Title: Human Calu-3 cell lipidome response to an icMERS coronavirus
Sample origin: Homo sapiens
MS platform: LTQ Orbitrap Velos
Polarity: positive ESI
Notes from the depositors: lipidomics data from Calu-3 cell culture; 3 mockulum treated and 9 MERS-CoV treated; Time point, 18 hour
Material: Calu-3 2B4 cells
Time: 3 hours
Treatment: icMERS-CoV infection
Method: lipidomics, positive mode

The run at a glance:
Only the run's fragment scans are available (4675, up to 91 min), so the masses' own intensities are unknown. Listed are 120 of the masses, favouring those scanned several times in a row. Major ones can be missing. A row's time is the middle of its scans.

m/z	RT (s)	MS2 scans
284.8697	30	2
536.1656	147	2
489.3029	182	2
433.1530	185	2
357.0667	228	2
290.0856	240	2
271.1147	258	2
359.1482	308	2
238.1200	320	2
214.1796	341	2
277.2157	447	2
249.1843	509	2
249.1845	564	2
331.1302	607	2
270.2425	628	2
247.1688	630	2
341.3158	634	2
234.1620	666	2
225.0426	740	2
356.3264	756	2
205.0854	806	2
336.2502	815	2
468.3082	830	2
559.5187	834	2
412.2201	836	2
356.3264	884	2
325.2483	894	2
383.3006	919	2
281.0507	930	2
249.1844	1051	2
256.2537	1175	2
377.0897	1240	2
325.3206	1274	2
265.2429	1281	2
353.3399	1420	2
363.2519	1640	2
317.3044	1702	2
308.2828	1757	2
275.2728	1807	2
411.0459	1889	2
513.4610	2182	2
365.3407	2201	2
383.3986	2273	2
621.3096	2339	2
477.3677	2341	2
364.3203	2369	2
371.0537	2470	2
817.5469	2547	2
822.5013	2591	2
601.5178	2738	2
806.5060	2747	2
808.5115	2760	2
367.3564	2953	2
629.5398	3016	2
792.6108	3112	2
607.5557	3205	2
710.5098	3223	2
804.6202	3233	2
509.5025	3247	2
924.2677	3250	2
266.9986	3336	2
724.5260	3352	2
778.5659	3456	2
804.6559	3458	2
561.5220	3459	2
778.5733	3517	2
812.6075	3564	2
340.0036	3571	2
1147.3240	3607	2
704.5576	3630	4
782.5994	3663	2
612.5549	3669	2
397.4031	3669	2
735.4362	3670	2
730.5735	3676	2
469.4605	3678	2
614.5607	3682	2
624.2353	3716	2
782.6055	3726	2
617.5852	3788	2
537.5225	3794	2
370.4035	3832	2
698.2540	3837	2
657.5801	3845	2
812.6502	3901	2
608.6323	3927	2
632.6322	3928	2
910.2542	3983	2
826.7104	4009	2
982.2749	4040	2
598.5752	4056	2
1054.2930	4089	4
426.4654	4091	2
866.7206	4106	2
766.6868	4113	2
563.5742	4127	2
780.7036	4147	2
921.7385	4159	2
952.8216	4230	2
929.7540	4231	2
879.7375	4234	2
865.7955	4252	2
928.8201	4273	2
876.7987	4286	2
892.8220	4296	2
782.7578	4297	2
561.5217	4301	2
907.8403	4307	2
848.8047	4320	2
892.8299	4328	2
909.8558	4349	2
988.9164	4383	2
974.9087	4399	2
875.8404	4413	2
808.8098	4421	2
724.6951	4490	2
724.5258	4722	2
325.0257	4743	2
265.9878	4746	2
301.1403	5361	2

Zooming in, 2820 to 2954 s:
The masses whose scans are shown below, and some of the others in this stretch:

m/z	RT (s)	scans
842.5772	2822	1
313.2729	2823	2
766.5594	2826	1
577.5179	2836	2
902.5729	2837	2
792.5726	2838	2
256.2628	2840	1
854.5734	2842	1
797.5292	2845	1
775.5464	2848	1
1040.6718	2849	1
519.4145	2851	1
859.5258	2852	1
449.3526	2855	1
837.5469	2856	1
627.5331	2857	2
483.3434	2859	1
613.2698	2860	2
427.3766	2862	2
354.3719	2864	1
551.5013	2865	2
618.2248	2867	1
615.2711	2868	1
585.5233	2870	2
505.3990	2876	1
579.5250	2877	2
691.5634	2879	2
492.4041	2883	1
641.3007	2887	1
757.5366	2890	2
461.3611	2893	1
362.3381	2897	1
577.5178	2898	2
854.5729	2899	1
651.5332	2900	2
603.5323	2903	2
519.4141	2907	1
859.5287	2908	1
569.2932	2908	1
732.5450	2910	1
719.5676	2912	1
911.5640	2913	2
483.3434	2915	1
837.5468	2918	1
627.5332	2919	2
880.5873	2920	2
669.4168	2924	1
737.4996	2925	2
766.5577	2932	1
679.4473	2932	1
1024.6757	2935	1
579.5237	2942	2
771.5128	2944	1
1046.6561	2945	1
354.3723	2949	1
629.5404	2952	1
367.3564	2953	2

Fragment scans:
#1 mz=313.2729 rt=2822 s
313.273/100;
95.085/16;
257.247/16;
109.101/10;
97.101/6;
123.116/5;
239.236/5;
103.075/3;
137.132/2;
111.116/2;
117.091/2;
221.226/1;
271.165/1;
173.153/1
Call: Probably MG 16:0, C19H38O4, as [M+H-H2O]+.
Annotated peaks:
  313.273 = precursor
  257.247 = C16H33O2+ loss of C3H4O
  239.236 = C16H31O+ loss of C3H6O2
  221.226 = C16H29+ loss of C3H8O3
  173.153 = C10H21O2+
  137.132 = C10H17+
  123.116 = C9H15+
  117.091 = C6H13O2+
  111.116 = C8H15+
  109.101 = C8H13+
  103.075 = C5H11O2+
  97.101 = C7H13+
  95.085 = C7H11+

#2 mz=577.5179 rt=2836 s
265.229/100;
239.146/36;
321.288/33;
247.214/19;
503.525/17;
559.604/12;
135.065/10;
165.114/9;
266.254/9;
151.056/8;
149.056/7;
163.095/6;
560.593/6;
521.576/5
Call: Ion formula C37H69O4+; adduct and structure open. A better scan would help confirm this. Some main peaks are unassigned, so the spectrum may be mixed.

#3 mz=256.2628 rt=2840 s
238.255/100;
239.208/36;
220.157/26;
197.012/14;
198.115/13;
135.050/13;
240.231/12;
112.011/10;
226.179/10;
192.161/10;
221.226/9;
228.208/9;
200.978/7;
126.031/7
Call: Best ion formula, uncertain: C16H34NO+. Some main peaks are unassigned, so the spectrum may be mixed.

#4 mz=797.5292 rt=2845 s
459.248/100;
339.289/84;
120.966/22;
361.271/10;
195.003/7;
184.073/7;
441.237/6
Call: Best ion formula, uncertain: C42H79NaO10P+.
Annotated peaks:
  459.248 = C21H41NaO7P+
  441.237 = C21H39NaO6P+
  361.271 = C21H38NaO3+
  339.289 = C21H39O3+
  195.003 = C3H9NaO6P+

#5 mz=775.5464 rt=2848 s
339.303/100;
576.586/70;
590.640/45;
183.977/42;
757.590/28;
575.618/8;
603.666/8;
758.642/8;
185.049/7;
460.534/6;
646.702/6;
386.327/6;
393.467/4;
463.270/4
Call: Best ion formula, uncertain: C42H80O10P+. A better scan would help confirm this.
Annotated peaks:
  339.303 = C25H39+

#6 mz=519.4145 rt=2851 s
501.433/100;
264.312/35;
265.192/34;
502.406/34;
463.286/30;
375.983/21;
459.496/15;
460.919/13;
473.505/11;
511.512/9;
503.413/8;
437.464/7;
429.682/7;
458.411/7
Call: Best ion formula, uncertain: C31H55N2O4+. A better scan would help confirm this. Some main peaks are unassigned, so the spectrum may be mixed.

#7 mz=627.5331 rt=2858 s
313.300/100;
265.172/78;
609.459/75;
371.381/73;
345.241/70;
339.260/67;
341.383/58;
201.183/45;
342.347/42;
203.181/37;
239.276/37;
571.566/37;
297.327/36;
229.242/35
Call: Ion formula C41H71O4+; adduct and structure open. A better scan would help confirm this. Some main peaks are unassigned, so the spectrum may be mixed.

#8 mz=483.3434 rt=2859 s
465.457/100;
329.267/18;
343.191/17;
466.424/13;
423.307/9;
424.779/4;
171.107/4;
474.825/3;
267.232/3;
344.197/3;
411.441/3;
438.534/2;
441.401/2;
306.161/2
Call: Ion formula C29H48NaO4+; adduct and structure open. A better scan would help confirm this. Some main peaks are unassigned, so the spectrum may be mixed.

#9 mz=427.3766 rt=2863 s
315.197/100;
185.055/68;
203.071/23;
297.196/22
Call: Best ion formula, uncertain: C26H51O4+. Some main peaks are unassigned, so the spectrum may be mixed.

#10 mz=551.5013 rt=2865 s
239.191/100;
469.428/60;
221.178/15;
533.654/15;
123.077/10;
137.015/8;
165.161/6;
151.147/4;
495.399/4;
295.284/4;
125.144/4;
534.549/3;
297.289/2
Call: Ion formula C35H67O4+; adduct and structure open. A better scan would help confirm this. Some main peaks are unassigned, so the spectrum may be mixed.

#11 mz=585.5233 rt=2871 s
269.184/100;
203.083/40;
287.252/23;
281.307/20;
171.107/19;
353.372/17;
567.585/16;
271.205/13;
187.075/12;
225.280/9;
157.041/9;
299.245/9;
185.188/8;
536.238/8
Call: Best ion formula, uncertain: C39H69O3+. A better scan would help confirm this. Some main peaks are unassigned, so the spectrum may be mixed.

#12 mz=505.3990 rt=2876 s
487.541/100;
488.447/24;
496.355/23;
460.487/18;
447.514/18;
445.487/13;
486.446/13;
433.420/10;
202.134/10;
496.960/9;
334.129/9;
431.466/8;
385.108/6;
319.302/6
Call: Best ion formula, uncertain: C30H53N2O4+. A better scan would help confirm this. Some main peaks are unassigned, so the spectrum may be mixed.

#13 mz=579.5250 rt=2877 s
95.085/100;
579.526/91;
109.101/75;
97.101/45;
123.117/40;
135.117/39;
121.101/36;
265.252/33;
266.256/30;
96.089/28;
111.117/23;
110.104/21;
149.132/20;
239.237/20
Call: Low-mass fragments fit 149.132 C11H17+, 135.117 C10H15+, 123.117 C9H15+, 121.101 C9H13+, 111.117 C8H15+, 109.101 C8H13+, 97.101 C7H13+, 95.085 C7H11+.

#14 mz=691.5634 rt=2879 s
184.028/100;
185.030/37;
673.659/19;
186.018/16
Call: Likely inorganic or metal-containing ion. A better scan would help confirm this.

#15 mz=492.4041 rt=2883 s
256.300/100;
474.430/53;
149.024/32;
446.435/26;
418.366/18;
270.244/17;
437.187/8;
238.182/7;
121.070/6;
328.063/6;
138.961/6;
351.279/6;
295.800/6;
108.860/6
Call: Best ion formula, uncertain: C30H54NO4+. A better scan would help confirm this.
Annotated peaks:
  418.366 = C27H48NO2+ loss of C3H6O2
  270.244 = C16H32NO2+
  256.300 = C17H38N+
  149.024 = C8H5O3+

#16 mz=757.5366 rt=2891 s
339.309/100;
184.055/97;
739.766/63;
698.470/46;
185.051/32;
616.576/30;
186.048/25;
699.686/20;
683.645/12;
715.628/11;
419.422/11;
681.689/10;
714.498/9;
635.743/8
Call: Best ion formula, uncertain: C42H78O9P+. A better scan would help confirm this. Some main peaks are unassigned, so the spectrum may be mixed.

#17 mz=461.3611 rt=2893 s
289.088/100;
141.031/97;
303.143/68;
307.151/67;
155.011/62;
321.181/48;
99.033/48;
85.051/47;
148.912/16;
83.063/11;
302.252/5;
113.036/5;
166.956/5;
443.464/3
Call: Ion formula C29H49O4+; adduct and structure open. A better scan would help confirm this. Some main peaks are unassigned, so the spectrum may be mixed.

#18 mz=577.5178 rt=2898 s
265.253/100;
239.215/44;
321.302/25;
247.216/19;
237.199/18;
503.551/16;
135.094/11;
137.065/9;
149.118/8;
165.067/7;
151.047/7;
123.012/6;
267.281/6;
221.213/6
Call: Best ion formula, uncertain: C37H69O4+.

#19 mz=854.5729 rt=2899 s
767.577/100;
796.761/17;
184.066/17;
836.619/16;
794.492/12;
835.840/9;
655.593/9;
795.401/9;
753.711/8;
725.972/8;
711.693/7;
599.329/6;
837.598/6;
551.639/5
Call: Tentatively the lipid PI 34:1 (C43H81O13P, [M+NH4]+). A better scan would help confirm this.
Annotated peaks:
  794.492 = C40H75O13P+•
  767.577 = C41H84O10P+ loss of C2HNO3

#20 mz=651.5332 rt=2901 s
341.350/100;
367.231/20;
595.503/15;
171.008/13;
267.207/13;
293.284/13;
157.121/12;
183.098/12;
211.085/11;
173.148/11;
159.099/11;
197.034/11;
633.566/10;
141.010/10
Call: Ion formula C43H71O4+; adduct and structure open. A better scan would help confirm this. Some main peaks are unassigned, so the spectrum may be mixed.

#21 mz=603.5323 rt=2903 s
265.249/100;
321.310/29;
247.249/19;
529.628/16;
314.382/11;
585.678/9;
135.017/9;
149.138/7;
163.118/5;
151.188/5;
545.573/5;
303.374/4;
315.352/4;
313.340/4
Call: Ion formula C39H71O4+; adduct and structure open. A better scan would help confirm this. Some main peaks are unassigned, so the spectrum may be mixed.

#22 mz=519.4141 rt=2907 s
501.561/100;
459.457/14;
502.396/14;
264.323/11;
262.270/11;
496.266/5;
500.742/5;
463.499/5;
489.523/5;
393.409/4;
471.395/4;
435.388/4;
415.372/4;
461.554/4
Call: Best ion formula, uncertain: C31H55N2O4+. A better scan would help confirm this. Some main peaks are unassigned, so the spectrum may be mixed.

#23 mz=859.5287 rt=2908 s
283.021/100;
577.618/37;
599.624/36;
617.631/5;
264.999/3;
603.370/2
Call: Tentatively the lipid PI 34:1 (C43H81O13P, [M+Na]+).

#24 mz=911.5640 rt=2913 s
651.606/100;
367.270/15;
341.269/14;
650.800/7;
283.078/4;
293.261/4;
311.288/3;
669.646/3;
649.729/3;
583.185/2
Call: Likely formula C49H83O13P ([M+H]+, ion C49H84O13P+). Likely class: Glycerophospholipids. A better scan would help confirm this.
Annotated peaks:
  651.606 = C45H79O2+
  367.270 = C18H39O7+
  341.269 = C20H37O4+

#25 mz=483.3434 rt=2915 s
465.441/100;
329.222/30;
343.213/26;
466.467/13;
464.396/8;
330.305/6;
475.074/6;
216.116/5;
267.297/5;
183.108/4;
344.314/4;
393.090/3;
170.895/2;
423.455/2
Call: Best ion formula, uncertain: C29H48NaO4+. This ion alone may not settle the call.

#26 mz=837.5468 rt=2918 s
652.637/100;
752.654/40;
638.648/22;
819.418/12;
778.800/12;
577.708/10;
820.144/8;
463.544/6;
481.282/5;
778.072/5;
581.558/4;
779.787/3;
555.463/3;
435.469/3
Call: Best ion formula, uncertain: C43H82O13P+. This ion alone may not settle the call. Some main peaks are unassigned, so the spectrum may be mixed.

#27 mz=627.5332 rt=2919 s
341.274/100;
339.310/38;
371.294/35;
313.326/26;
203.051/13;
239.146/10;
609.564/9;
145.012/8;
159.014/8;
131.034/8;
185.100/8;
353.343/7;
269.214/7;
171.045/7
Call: Ion formula C41H71O4+; adduct and structure open. A better scan would help confirm this. Some main peaks are unassigned, so the spectrum may be mixed.

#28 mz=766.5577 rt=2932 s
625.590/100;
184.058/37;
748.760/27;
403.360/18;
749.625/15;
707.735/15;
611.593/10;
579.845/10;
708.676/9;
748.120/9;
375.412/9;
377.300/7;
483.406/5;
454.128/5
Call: Best ion formula, uncertain: C40H81NO10P+.

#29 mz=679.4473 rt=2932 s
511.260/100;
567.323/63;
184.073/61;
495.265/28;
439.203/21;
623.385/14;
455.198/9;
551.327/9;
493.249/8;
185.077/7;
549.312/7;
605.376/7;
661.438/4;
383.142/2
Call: Precursor loses C4H8 to 623.385. Formula candidates: C44H59N2O4+ 0.19.

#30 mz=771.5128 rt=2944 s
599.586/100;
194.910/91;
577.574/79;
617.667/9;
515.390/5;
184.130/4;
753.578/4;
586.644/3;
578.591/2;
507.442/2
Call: Best ion formula, uncertain: C40H77NaO10P+. This ion alone may not settle the call. Some main peaks are unassigned, so the spectrum may be mixed.

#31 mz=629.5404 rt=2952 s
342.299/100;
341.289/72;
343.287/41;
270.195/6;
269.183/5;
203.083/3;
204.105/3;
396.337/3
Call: Best ion formula, uncertain: C41H71O4+. What was isolated is the M+2 isotope of that ion.

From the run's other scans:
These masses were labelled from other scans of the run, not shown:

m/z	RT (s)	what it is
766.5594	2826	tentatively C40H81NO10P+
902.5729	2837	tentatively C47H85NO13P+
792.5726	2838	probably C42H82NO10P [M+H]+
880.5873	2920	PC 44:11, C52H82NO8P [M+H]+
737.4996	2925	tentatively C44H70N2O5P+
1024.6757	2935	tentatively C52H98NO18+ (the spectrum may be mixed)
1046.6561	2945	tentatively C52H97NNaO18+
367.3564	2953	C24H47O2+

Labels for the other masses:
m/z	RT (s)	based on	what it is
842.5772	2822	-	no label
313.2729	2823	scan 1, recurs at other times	likely MG 16:0, C19H38O4 [M+H-H2O]+ (perhaps background, or a peak's tail)
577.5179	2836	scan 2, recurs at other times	probably C37H69O4+ (the spectrum may be mixed) (perhaps background, or a peak's tail)
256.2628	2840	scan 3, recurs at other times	tentatively C16H34NO+ (the spectrum may be mixed) (perhaps background, or a peak's tail)
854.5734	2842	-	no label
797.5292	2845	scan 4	tentatively C42H79NaO10P+
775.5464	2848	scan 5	tentatively C42H80O10P+
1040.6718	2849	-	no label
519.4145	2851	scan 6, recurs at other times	tentatively C31H55N2O4+ (the spectrum may be mixed) (perhaps background, or a peak's tail)
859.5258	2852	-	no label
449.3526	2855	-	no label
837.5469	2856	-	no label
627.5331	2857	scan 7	probably C41H71O4+ (the spectrum may be mixed)
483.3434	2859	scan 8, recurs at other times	probably C29H48NaO4+ (the spectrum may be mixed) (perhaps background, or a peak's tail)
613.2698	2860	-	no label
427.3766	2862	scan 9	tentatively C26H51O4+ (the spectrum may be mixed)
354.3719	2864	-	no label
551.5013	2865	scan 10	probably C35H67O4+ (the spectrum may be mixed)
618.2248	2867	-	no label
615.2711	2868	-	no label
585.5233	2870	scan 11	tentatively C39H69O3+ (the spectrum may be mixed)
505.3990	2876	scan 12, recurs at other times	tentatively C30H53N2O4+ (the spectrum may be mixed) (perhaps background, or a peak's tail)
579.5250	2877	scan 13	no label
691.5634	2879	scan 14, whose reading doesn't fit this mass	no label
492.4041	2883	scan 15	tentatively C30H54NO4+
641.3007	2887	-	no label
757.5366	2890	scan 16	tentatively C42H78O9P+ (the spectrum may be mixed)
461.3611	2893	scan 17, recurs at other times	probably C29H49O4+ (the spectrum may be mixed) (perhaps background, or a peak's tail)
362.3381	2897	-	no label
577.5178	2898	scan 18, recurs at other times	tentatively C37H69O4+ (perhaps background, or a peak's tail)
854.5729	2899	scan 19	tentatively PI 34:1, C43H81O13P [M+NH4]+
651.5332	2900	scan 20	probably C43H71O4+ (the spectrum may be mixed)
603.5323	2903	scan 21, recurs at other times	probably C39H71O4+ (the spectrum may be mixed) (perhaps background, or a peak's tail)
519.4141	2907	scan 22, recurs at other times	tentatively C31H55N2O4+ (the spectrum may be mixed) (perhaps background, or a peak's tail)
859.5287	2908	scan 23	tentatively PI 34:1, C43H81O13P [M+Na]+
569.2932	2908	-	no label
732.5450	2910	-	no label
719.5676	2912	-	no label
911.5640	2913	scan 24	probably C49H83O13P [M+H]+
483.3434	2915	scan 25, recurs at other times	tentatively C29H48NaO4+ (perhaps background, or a peak's tail)
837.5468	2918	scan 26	tentatively C43H82O13P+ (the spectrum may be mixed)
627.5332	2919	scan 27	probably C41H71O4+ (the spectrum may be mixed)
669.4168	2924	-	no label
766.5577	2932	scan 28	tentatively C40H81NO10P+
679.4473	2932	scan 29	no label
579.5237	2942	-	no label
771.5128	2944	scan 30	tentatively C40H77NaO10P+ (the spectrum may be mixed)
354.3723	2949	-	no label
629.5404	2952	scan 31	perhaps an isotope peak of C41H71O4+